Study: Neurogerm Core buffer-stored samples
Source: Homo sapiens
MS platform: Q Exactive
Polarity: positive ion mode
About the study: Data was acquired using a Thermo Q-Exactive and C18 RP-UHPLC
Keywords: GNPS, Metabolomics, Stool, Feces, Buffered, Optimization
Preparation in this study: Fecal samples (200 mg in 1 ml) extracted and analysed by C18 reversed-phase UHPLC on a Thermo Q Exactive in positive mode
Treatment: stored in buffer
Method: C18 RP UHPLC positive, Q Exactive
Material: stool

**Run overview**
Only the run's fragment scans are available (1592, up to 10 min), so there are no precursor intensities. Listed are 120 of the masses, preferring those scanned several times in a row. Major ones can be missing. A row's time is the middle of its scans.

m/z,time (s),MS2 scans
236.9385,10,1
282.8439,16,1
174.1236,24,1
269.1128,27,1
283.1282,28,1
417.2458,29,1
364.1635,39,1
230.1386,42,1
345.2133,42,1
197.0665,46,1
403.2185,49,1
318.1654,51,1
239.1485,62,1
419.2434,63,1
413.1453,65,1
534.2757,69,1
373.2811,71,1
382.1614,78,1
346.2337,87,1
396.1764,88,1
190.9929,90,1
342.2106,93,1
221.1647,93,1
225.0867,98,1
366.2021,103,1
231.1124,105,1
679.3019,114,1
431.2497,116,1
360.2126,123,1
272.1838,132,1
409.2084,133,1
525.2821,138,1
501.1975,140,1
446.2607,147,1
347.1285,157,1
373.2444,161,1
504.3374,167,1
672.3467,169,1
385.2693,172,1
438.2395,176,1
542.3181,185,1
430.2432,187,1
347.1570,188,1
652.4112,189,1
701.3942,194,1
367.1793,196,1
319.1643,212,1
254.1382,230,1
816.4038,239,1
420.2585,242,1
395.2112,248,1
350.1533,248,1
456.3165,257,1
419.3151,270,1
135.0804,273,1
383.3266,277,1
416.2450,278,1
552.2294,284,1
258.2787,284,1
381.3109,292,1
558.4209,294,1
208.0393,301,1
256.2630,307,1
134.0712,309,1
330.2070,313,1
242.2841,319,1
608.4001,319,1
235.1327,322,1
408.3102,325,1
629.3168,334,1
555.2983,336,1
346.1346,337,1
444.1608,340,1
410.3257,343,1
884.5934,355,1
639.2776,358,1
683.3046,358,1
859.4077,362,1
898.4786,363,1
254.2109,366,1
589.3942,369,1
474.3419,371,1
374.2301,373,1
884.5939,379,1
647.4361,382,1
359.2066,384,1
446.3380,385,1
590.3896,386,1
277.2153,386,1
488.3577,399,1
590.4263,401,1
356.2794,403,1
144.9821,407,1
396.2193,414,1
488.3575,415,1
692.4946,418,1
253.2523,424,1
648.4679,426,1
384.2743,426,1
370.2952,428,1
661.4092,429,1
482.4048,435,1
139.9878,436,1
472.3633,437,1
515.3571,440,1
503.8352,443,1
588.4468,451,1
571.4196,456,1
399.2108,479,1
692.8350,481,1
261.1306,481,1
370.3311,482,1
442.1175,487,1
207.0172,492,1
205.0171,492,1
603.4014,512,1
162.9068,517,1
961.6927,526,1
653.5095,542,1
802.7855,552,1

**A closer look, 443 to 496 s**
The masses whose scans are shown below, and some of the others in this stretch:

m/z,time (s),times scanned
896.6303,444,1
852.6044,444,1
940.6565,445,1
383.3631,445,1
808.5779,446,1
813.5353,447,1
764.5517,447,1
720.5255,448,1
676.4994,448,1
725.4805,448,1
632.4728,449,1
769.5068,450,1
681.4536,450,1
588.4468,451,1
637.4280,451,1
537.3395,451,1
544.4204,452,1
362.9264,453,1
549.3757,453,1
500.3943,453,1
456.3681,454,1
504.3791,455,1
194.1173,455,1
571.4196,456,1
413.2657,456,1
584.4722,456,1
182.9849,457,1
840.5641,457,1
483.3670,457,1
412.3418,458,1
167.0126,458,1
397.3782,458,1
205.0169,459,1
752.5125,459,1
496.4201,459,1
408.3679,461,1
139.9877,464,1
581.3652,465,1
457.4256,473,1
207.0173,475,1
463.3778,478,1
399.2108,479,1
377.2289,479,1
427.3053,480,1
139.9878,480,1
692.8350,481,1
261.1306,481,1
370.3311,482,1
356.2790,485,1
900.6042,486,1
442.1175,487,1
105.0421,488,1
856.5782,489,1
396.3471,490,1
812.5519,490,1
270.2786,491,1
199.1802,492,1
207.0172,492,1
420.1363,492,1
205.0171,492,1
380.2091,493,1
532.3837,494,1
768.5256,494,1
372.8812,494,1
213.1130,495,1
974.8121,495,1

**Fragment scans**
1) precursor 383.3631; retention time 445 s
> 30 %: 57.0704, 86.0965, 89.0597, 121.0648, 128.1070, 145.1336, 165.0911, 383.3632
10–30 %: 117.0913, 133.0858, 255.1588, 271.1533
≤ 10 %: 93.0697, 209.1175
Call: C23H47N2O2+; most likely C23H46N2O2 as [M+H]+. No structure assigned. Estimated probability 0.99.
Structure candidates for C23H46N2O2 [M+H]+, most likely first: 0.12 CCCCCCCCCCCCCCCC(=O)NCCCCCNC(C)=O (in silico); 0.88 other
Assigned peaks: 57.0704 C4H9+; 86.0965 C5H12N+; 93.0697 C7H9+; 117.0913 C6H13O2+; 121.0648 C8H9O+; 128.1070 C7H14NO+; 145.1336 C7H17N2O+; 165.0911 C10H13O2+; 383.3632 C23H47N2O2+ precursor

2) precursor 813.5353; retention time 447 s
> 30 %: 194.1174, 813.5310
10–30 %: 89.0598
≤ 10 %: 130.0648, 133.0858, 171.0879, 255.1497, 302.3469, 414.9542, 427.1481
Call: Ion formula probably C42H78NaO13+. Another ion of the same compound would help confirm this. Some main peaks are unassigned, so the spectrum may be mixed.

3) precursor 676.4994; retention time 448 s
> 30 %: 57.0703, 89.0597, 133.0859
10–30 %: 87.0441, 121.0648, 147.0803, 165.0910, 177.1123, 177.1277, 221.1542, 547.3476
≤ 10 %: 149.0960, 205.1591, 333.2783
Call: C36H70NO10+; most likely C36H66O10 as [M+NH4]+. No structure assigned. Estimated probability 0.99.
Structure candidates for C36H66O10 [M+NH4]+, most likely first: 0.15 CCCCCCCCCCCCc1ccc(OCCOCCOCCOCCOCCOCCOCCOCCOCCO)cc1; 0.04 CC(C)(C)CC(C)(C)c1ccc(OCCOCCOCCOCCOCCOCCOCCOCCOCCO)c(C(C)(C)C)c1 (in silico); 0.81 other
Assigned peaks: 57.0703 C4H9+; 87.0441 C4H7O2+; 121.0648 C8H9O+; 147.0803 C10H11O+; 149.0960 C10H13O+; 165.0910 C10H13O2+; 177.1277 C12H17O+; 205.1591 C14H21O+; 221.1542 C14H21O2+; 333.2783 C22H37O2+; 547.3476 C28H51O10+

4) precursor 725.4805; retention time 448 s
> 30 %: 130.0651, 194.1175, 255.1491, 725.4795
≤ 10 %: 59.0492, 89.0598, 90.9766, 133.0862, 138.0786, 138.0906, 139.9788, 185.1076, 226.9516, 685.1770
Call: By mass alone: 133.0862 C6H13O3+, 130.0651 C9H8N+, 89.0598 C4H9O2+. Commonly read as 130.0651 (indole methylene), though other structures fit.

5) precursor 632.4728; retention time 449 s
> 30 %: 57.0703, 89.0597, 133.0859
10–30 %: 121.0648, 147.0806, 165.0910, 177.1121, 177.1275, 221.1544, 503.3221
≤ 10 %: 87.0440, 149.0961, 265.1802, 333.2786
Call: C34H66NO9+; most likely C34H62O9 as [M+NH4]+. No structure assigned. Estimated probability 1.00.
Assigned peaks: 57.0703 C4H9+; 87.0440 C4H7O2+; 121.0648 C8H9O+; 147.0806 C10H11O+; 149.0961 C10H13O+; 165.0910 C10H13O2+; 177.1275 C12H17O+; 221.1544 C14H21O2+; 265.1802 C16H25O3+; 333.2786 C22H37O2+; 503.3221 C26H47O9+

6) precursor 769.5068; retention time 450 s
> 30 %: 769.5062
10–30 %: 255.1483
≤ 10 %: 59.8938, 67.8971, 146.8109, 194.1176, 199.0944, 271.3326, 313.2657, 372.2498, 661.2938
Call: Ion formula probably C40H74NaO12+. Another ion of the same compound would help confirm this.

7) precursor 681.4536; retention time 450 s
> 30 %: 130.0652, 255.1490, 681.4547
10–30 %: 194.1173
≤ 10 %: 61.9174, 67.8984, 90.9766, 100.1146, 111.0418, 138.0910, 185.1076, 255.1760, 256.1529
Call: Comes out with scan 3, and the two masses fit one molecule, C36H66O10, as [M+NH4]+ there and [M+Na]+ here. The ion is then C36H66NaO10+.

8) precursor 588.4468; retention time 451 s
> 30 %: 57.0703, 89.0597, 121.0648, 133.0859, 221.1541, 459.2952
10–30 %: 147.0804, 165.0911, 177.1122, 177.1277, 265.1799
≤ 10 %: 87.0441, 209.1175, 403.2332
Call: C32H62NO8+; most likely C32H58O8 as [M+NH4]+. No structure assigned. Estimated probability 1.00.
Assigned peaks: 57.0703 C4H9+; 87.0441 C4H7O2+; 121.0648 C8H9O+; 147.0804 C10H11O+; 165.0911 C10H13O2+; 177.1277 C12H17O+; 209.1175 C12H17O3+; 221.1541 C14H21O2+; 265.1799 C16H25O3+; 403.2332 C20H35O8+; 459.2952 C24H43O8+

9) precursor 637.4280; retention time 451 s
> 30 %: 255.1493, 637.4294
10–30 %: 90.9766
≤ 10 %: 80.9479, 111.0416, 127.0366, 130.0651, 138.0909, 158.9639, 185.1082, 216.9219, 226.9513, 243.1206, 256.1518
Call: Comes out with scan 5, and together they fit one molecule, C34H62O9, as [M+NH4]+ there and [M+Na]+ here. So this ion is probably C34H62NaO9+.

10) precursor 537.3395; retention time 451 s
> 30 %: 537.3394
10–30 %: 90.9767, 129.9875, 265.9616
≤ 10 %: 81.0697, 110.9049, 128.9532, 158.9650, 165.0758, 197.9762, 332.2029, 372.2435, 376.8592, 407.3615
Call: The ion is C28H50NaO8+. Another ion of the same compound would help confirm this.

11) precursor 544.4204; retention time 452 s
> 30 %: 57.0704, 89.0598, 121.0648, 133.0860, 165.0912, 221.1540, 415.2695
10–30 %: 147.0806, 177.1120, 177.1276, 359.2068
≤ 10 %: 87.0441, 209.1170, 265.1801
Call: C30H58NO7+; most likely C30H54O7 as [M+NH4]+. No structure assigned. Estimated probability 0.99. Likely class: Benzene and substituted derivatives.
Assigned peaks: 57.0704 C4H9+; 87.0441 C4H7O2+; 121.0648 C8H9O+; 147.0806 C10H11O+; 165.0912 C10H13O2+; 177.1276 C12H17O+; 209.1170 C12H17O3+; 221.1540 C14H21O2+; 265.1801 C16H25O3+; 359.2068 C18H31O7+; 415.2695 C22H39O7+

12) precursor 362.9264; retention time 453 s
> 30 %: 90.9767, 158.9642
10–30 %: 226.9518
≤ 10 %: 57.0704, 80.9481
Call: Likely salt cluster ion. Estimated probability 0.94.

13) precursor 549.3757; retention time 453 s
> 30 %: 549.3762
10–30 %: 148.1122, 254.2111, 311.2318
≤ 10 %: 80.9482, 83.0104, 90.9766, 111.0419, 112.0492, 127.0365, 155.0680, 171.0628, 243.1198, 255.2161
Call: Elutes with scan 11, and together they fit one molecule, C30H54O7, as [M+NH4]+ there and [M+Na]+ here. That would make the ion C30H54NaO7+.

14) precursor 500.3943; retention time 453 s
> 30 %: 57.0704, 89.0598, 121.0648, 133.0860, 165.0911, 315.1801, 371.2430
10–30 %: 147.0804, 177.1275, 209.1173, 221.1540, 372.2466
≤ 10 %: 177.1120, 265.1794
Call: C28H54NO6+; most likely C28H50O6 as [M+NH4]+. No structure assigned. Estimated probability 0.99. Likely class: Benzene and substituted derivatives.
Assigned peaks: 57.0704 C4H9+; 121.0648 C8H9O+; 147.0804 C10H11O+; 165.0911 C10H13O2+; 177.1275 C12H17O+; 209.1173 C12H17O3+; 221.1540 C14H21O2+; 265.1794 C16H25O3+; 315.1801 C16H27O6+; 371.2430 C20H35O6+

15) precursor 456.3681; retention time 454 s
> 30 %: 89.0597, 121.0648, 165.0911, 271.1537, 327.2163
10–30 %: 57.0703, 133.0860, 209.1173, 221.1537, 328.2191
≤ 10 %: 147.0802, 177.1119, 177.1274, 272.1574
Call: C26H50NO5+; most likely C26H46O5 as [M+NH4]+. No structure assigned. Estimated probability 0.98.
Assigned peaks: 57.0703 C4H9+; 121.0648 C8H9O+; 147.0802 C10H11O+; 165.0911 C10H13O2+; 177.1274 C12H17O+; 209.1173 C12H17O3+; 221.1537 C14H21O2+; 271.1537 C14H23O5+; 327.2163 C18H31O5+

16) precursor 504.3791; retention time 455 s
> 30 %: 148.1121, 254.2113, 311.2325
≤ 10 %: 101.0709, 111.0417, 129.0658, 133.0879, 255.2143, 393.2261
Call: By mass alone: 148.1121 C10H14N+, 129.0658 C5H9N2O2+. Candidate ion formulas, none certain: C29H50N3O4+, score 0.31.

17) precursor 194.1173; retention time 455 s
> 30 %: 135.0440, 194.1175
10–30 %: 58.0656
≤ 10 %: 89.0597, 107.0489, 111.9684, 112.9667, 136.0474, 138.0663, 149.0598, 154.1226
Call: [M]+ of C11H16NO2; best candidate, uncertain: (4-carboxyphenyl)methyl-trimethylazanium, C[N+](C)(C)Cc1ccc(C(=O)O)cc1. Estimated probability 0.57.
Structure candidates for C11H16NO2 [M]+, most likely first: 0.57 (4-carboxyphenyl)methyl-trimethylazanium, C[N+](C)(C)Cc1ccc(C(=O)O)cc1; 0.06 (3-carboxyphenyl)methyl-trimethylazanium, C[N+](C)(C)Cc1cccc(C(=O)O)c1; 0.37 other
Assigned peaks: 58.0656 C3H8N+; 107.0489 C7H7O+ loss of C4H9NO; 135.0440 C8H7O2+ loss of C3H9N; 194.1175 C11H16NO2+ precursor

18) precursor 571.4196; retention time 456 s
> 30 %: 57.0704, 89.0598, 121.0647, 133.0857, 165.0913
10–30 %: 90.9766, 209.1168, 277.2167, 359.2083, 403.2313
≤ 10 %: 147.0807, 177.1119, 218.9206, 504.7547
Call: C32H59O8+; most likely C32H58O8 as [M+H]+. No structure assigned. Estimated probability 0.97. Likely class: Benzene and substituted derivatives.
Assigned peaks: 57.0704 C4H9+; 121.0647 C8H9O+; 147.0807 C10H11O+; 165.0913 C10H13O2+; 209.1168 C12H17O3+; 277.2167 C18H29O2+; 403.2313 C20H35O8+

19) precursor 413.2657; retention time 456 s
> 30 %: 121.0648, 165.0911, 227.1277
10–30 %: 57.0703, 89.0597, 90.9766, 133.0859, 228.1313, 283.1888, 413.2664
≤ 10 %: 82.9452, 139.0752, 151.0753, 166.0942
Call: [M+Na]+ of C24H38O4; a weak lead is Diisooctyl phthalate, CC(C)CCCCCOC(=O)c1ccccc1C(=O)OCCCCCC(C)C or something close to it. Estimated probability 0.60. Likely class: Benzene and substituted derivatives. A better scan would help confirm this.
Assigned peaks: 57.0703 C4H9+; 121.0648 C8H9O+; 139.0752 C8H11O2+; 165.0911 C10H13O2+; 227.1277 C12H19O4+; 283.1888 C14H28NaO4+; 413.2664 C24H38NaO4+ precursor

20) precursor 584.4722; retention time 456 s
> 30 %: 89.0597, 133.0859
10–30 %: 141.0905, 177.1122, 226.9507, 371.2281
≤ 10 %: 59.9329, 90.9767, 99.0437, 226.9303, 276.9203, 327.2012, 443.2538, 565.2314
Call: [M+NH4]+ of C30H62O9; a weak lead is CCCCCCCCCCCCCCOCCOCCOCCOCCOCCOCCOCCOCCO or something close to it. Estimated probability 0.58. Likely class: Organooxygen compounds.
Assigned peaks: 89.0597 C4H9O2+; 99.0437 C5H7O2+; 133.0859 C6H13O3+; 141.0905 C8H13O2+; 177.1122 C8H17O4+; 327.2012 C14H31O8+; 371.2281 C16H35O9+

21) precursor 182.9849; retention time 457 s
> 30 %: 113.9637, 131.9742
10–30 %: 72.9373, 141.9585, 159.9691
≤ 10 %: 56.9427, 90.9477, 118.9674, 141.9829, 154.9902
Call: Likely inorganic or metal-containing ion. Estimated probability 0.80.

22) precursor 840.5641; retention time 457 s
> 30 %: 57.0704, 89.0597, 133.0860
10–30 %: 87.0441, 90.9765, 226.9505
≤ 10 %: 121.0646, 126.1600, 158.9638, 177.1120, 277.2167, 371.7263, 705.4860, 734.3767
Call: [M+NH4]+ of C42H78O15; a weak lead is Triton X-100.14, CC(C)(C)CC(C)(C)c1ccc(OCCOCCOCCOCCOCCOCCOCCOCCOCCOCCOCCOCCOCCOCCO)cc1 or something close to it. Estimated probability 0.52. Likely class: Benzene and substituted derivatives.
Structure candidates for C42H78O15 [M+NH4]+, most likely first: 0.41 Triton X-100.14, CC(C)(C)CC(C)(C)c1ccc(OCCOCCOCCOCCOCCOCCOCCOCCOCCOCCOCCOCCOCCOCCO)cc1; 0.03 CCCCCCCCc1ccc(OCCOCCOCCOCCOCCOCCOCCOCCOCCOCCOCCOCCOCCOCCO)cc1; 0.56 other
Assigned peaks: 57.0704 C4H9+; 87.0441 C4H7O2+; 89.0597 C4H9O2+; 121.0646 C8H9O+; 133.0860 C6H13O3+; 177.1120 C8H17O4+; 277.2167 C18H29O2+

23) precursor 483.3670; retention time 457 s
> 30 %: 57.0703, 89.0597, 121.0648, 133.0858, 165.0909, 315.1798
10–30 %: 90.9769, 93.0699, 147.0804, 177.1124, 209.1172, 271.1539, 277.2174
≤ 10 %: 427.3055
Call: Elutes with scan 14, and the two masses fit one molecule, C28H50O6, as [M+NH4]+ there and [M+H]+ here. That would make the ion C28H51O6+.
Assigned peaks: 57.0703 C4H9+; 93.0699 C7H9+; 121.0648 C8H9O+; 147.0804 C10H11O+; 165.0909 C10H13O2+; 209.1172 C12H17O3+; 271.1539 C14H23O5+; 315.1798 C16H27O6+; 427.3055 C24H43O6+ loss of C4H8

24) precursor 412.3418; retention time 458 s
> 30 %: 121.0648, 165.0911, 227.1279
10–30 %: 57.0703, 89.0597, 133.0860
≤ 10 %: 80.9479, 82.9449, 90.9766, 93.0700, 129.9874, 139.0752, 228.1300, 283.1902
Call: C24H46NO4+; most likely C24H42O4 as [M+NH4]+. No structure assigned. Estimated probability 0.94.
Structure candidates for C24H42O4 [M+NH4]+, most likely first: 0.26 2-[2-(2-dodecoxyethoxy)ethoxy]ethoxybenzene, CCCCCCCCCCCCOCCOCCOCCOc1ccccc1; 0.74 other
Assigned peaks: 57.0703 C4H9+; 121.0648 C8H9O+; 139.0752 C8H11O2+; 165.0911 C10H13O2+; 227.1279 C12H19O4+

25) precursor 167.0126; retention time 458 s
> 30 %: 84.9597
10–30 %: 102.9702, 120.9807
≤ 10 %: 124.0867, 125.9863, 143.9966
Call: Likely inorganic or metal-containing ion. Estimated probability 0.80.

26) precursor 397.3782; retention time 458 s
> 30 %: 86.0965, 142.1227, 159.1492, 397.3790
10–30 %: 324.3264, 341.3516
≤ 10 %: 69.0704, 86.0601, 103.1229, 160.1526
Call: C24H49N2O2+; most likely C24H48N2O2 as [M+H]+. No structure assigned. Estimated probability 0.97.
Structure candidates for C24H48N2O2 [M+H]+, most likely first: 0.13 CCCCCCCCCCCCCCCC(=O)NCCCCCNC(=O)CC (in silico); 0.87 other
Assigned peaks: 86.0601 C4H8NO+; 86.0965 C5H12N+; 142.1227 C8H16NO+; 159.1492 C8H19N2O+; 324.3264 C21H42NO+ loss of C3H7NO; 341.3516 C21H45N2O+ loss of C3H4O; 397.3790 C24H49N2O2+ precursor

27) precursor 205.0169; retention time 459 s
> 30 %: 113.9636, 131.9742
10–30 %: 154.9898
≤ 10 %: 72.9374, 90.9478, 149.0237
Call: Likely inorganic or metal-containing ion. Estimated probability 0.80.

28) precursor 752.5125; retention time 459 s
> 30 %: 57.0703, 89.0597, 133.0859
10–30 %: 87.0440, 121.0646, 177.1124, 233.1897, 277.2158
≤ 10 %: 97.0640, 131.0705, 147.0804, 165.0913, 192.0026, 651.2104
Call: Likely CC(C)(C)CC(C)(C)c1ccc(OCCOCCOCCOCCOCCOCCOCCOCCOCCOCCOCCOCCO)cc1 (C38H70O13, [M+NH4]+). Estimated probability 0.74. Likely class: Benzene and substituted derivatives.
Structure candidates for C38H70O13 [M+NH4]+, most likely first: 0.74 CC(C)(C)CC(C)(C)c1ccc(OCCOCCOCCOCCOCCOCCOCCOCCOCCOCCOCCOCCO)cc1; 0.04 CCCCCCCCc1ccc(OCCOCCOCCOCCOCCOCCOCCOCCOCCOCCOCCOCCO)cc1; 0.22 other
Assigned peaks: 57.0703 C4H9+; 87.0440 C4H7O2+; 89.0597 C4H9O2+; 121.0646 C8H9O+; 133.0859 C6H13O3+; 147.0804 C10H11O+; 165.0913 C10H13O2+; 177.1124 C8H17O4+; 233.1897 C16H25O+; 277.2158 C18H29O2+

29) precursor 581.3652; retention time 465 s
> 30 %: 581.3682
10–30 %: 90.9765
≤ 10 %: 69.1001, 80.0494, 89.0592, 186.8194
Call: The ion is C30H54NaO9+. Another ion of the same compound would help confirm this.

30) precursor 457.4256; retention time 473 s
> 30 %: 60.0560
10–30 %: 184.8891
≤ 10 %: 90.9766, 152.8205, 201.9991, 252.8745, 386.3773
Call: Candidate ion formulas, none certain: C29H53N4+, score 0.15.

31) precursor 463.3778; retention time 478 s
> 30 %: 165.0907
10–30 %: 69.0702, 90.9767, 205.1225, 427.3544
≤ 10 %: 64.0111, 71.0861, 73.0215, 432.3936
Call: C29H51O4+; most likely C29H50O4 as [M+H]+. No structure assigned. Estimated probability 0.95. Likely class: Prenol lipids.
Structure candidates for C29H50O4 [M+H]+, most likely first: 0.45 Cc1c(C)c2c(c(C)c1O)CCC(C)(CCCC(C)CCCC(C)(O)CCCC(C)(C)O)O2; 0.07 Cc1c(C)c2c(c(C)c1O)CCC(C)(CCCC(C)CC(O)CC(C)CCCC(C)(C)O)O2; 0.04 CC1=C(C)C(=O)C(CCC(C)(O)CCCC(C)CCCC(C)CCCC(C)CO)=C(C)C1=O; 0.44 other
Assigned peaks: 69.0702 C5H9+; 71.0861 C5H11+; 165.0907 C10H13O2+; 205.1225 C13H17O2+

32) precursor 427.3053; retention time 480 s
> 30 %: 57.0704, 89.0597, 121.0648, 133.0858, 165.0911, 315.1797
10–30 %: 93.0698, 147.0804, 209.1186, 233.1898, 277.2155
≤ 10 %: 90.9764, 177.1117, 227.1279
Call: C24H43O6+; most likely C24H42O6 as [M+H]+. No structure assigned. Estimated probability 0.99. Likely class: Benzene and substituted derivatives.
Structure candidates for C24H42O6 [M+H]+, most likely first: 0.50 CC(C)(C)CC(C)(C)c1ccc(OCCOCCOCCOCCOCCO)cc1; 0.50 other
Assigned peaks: 57.0704 C4H9+; 93.0698 C7H9+; 121.0648 C8H9O+; 147.0804 C10H11O+; 165.0911 C10H13O2+; 233.1898 C16H25O+; 277.2155 C18H29O2+; 315.1797 C16H27O6+

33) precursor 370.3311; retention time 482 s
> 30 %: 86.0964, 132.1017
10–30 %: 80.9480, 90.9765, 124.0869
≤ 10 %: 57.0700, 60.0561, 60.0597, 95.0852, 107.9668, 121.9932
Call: C22H44NO3+; most likely C22H43NO3 as [M+H]+. No structure assigned. Estimated probability 0.96. Likely class: Carboxylic acids and derivatives.
Structure candidates for C22H43NO3 [M+H]+, most likely first: 0.20 Leu-C16:0, CCCCCCCCCCCCCCCC(=O)NC(CC(C)C)C(=O)O; 0.80 other
Assigned peaks: 57.0700 C4H9+; 86.0964 C5H12N+; 95.0852 C7H11+; 132.1017 C6H14NO2+

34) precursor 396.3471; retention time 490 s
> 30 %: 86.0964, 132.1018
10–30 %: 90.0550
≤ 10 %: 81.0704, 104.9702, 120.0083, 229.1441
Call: C24H46NO3+; most likely C24H45NO3 as [M+H]+. No structure assigned. Estimated probability 0.99.
Assigned peaks: 86.0964 C5H12N+; 90.0550 C3H8NO2+; 132.1018 C6H14NO2+

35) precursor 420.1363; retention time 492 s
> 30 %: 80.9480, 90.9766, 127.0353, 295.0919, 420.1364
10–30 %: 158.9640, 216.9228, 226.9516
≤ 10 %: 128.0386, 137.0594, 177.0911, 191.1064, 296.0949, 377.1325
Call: [M+H]+ of C20H19F2N3O5: Dolutegravir, CC1CCOC2Cn3cc(C(=O)NCc4ccc(F)cc4F)c(=O)c(O)c3C(=O)N12, or an isomer much like it. Estimated probability 1.00. Likely class: Pyridines and derivatives.
Structure candidates for C20H19F2N3O5 [M+H]+, most likely first: 0.43 Dolutegravir, CC1CCOC2Cn3cc(C(=O)NCc4ccc(F)cc4F)c(=O)c(O)c3C(=O)N12; 0.04 COc1c2n(cc(C(=O)NCc3ccc(F)cc3F)c1=O)CC1OCC(C)N1C2=O; 0.53 other
Assigned peaks: 137.0594 C8H9O2+; 177.0911 C11H13O2+; 295.0919 C19H13F2O+; 420.1364 C20H20F2N3O5+ precursor

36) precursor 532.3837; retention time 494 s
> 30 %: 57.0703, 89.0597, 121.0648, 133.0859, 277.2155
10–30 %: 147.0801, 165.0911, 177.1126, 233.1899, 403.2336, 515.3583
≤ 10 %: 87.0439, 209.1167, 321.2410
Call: The ion is C28H54NO8+. Estimated probability 1.00. Likely class: Benzene and substituted derivatives.
Assigned peaks: 57.0703 C4H9+; 87.0439 C4H7O2+; 121.0648 C8H9O+; 147.0801 C10H11O+; 165.0911 C10H13O2+; 209.1167 C12H17O3+; 233.1899 C16H25O+; 277.2155 C18H29O2+; 403.2336 C20H35O8+; 515.3583 C28H51O8+ loss of NH3

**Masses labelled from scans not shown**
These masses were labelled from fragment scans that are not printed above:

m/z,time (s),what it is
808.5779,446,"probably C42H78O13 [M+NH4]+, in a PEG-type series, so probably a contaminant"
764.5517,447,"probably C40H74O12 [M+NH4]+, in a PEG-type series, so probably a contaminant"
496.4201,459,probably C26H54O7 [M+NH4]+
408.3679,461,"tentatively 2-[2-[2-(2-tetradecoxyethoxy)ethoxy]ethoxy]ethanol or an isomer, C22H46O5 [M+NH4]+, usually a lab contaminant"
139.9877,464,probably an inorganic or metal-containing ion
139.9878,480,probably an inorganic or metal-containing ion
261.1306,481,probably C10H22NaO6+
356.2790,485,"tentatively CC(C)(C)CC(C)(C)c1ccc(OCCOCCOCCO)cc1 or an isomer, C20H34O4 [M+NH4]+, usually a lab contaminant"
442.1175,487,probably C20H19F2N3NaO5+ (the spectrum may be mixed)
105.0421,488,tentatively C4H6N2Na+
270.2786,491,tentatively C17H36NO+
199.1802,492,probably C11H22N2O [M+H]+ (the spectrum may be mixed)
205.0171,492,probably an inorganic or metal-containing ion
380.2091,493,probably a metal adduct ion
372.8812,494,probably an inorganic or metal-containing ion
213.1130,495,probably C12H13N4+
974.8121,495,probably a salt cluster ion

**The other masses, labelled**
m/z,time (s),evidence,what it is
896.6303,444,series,"likely a PEG-type polymer or detergent, in a series with steps of C2H4O"
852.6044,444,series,"likely a PEG-type polymer or detergent, in a series with steps of C2H4O"
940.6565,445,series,"likely a PEG-type polymer or detergent, in a series with steps of C2H4O"
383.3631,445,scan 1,probably C23H46N2O2 [M+H]+
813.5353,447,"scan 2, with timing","probably [M+Na]+ of the molecule that gives 808.5779 (C42H78O13), in a PEG-type series, so probably a contaminant"
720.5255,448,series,"likely a PEG-type polymer or detergent, in a series with steps of C2H4O"
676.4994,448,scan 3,"probably C36H66O10 [M+NH4]+, in a PEG-type series, so probably a contaminant"
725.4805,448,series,"likely a PEG-type polymer or detergent, in a series with steps of C2H4O"
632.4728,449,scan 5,"probably C34H62O9 [M+NH4]+, in a PEG-type series, so probably a contaminant"
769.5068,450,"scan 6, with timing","probably [M+Na]+ of the molecule that gives 764.5517 (C40H74O12), in a PEG-type series, so probably a contaminant"
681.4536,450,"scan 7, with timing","probably [M+Na]+ of the molecule that gives 676.4994 (C36H66O10), in a PEG-type series, so probably a contaminant"
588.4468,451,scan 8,"probably C32H58O8 [M+NH4]+, in a PEG-type series, so probably a contaminant"
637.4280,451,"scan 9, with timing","probably [M+Na]+ of the molecule that gives 632.4728 (C34H62O9), in a PEG-type series, so probably a contaminant"
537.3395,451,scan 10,probably C28H50NaO8+
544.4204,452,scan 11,"probably C30H54O7 [M+NH4]+, in a PEG-type series, so probably a contaminant"
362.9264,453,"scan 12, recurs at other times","probably a salt cluster ion (perhaps background, or a peak's tail)"
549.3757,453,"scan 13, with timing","probably [M+Na]+ of the molecule that gives 544.4204 (C30H54O7), in a PEG-type series, so probably a contaminant"
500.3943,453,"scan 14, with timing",probably [M+NH4]+ of the molecule that gives 483.3670 (C28H50O6)
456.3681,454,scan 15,"probably C26H46O5 [M+NH4]+, in a PEG-type series, so probably a contaminant"
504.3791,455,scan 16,no label
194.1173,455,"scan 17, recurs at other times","tentatively (4-carboxyphenyl)methyl-trimethylazanium, C11H16NO2 [M]+, usually a lab contaminant (perhaps background, or a peak's tail)"
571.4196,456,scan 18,probably C32H58O8 [M+H]+
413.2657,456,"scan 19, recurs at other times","tentatively Diisooctyl phthalate or an isomer, C24H38O4 [M+Na]+, usually a lab contaminant (perhaps background, or a peak's tail)"
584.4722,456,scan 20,"tentatively CCCCCCCCCCCCCCOCCOCCOCCOCCOCCOCCOCCOCCO or an isomer, C30H62O9 [M+NH4]+, usually a lab contaminant"
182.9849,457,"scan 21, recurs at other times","probably an inorganic or metal-containing ion (perhaps background, or a peak's tail)"
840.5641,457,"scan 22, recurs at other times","tentatively Triton X-100.14 or an isomer, C42H78O15 [M+NH4]+, usually a lab contaminant (perhaps background, or a peak's tail)"
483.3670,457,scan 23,probably C28H50O6 [M+H]+
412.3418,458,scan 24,"probably C24H42O4 [M+NH4]+, in a PEG-type series, so probably a contaminant"
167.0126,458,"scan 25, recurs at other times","probably an inorganic or metal-containing ion (perhaps background, or a peak's tail)"
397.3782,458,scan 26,probably C24H48N2O2 [M+H]+
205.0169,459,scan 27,probably an inorganic or metal-containing ion
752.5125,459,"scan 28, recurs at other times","likely CC(C)(C)CC(C)(C)c1ccc(OCCOCCOCCOCCOCCOCCOCCOCCOCCOCCOCCOCCO)cc1, C38H70O13 [M+NH4]+, usually a lab contaminant (perhaps background, or a peak's tail)"
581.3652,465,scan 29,probably C30H54NaO9+
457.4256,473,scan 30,no label
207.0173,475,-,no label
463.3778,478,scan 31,probably C29H50O4 [M+H]+
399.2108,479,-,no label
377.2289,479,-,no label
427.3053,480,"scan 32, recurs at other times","probably C24H42O6 [M+H]+ (perhaps background, or a peak's tail)"
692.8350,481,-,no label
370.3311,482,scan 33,probably C22H43NO3 [M+H]+
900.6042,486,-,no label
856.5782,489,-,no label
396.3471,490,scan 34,probably C24H45NO3 [M+H]+
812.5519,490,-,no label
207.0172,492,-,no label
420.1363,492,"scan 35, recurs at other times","Dolutegravir or an isomer, C20H19F2N3O5 [M+H]+ (perhaps background, or a peak's tail)"
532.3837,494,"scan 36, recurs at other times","C28H54NO8+ (perhaps background, or a peak's tail)"
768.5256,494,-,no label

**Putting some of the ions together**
- At 446 s, 2 masses probably come from one molecule, C42H78O13, in a PEG-type series, so probably a contaminant: 808.5779 [M+NH4]+ and 813.5353 [M+Na]+.
- At 447 s, 2 masses probably come from one molecule, C40H74O12, in a PEG-type series, so probably a contaminant: 764.5517 [M+NH4]+ and 769.5068 [M+Na]+.
- At 448 s, 2 masses probably come from one molecule, C36H66O10, in a PEG-type series, so probably a contaminant: 676.4994 [M+NH4]+ and 681.4536 [M+Na]+.
- At 449 s, 2 masses probably come from one molecule, C34H62O9, in a PEG-type series, so probably a contaminant: 632.4728 [M+NH4]+ and 637.4280 [M+Na]+.
- At 452 s, 2 masses probably come from one molecule, C30H54O7, in a PEG-type series, so probably a contaminant: 544.4204 [M+NH4]+ and 549.3757 [M+Na]+.
- At 457 s, 2 masses probably come from one molecule, C28H50O6: 483.3670 [M+H]+ and 500.3943 [M+NH4]+.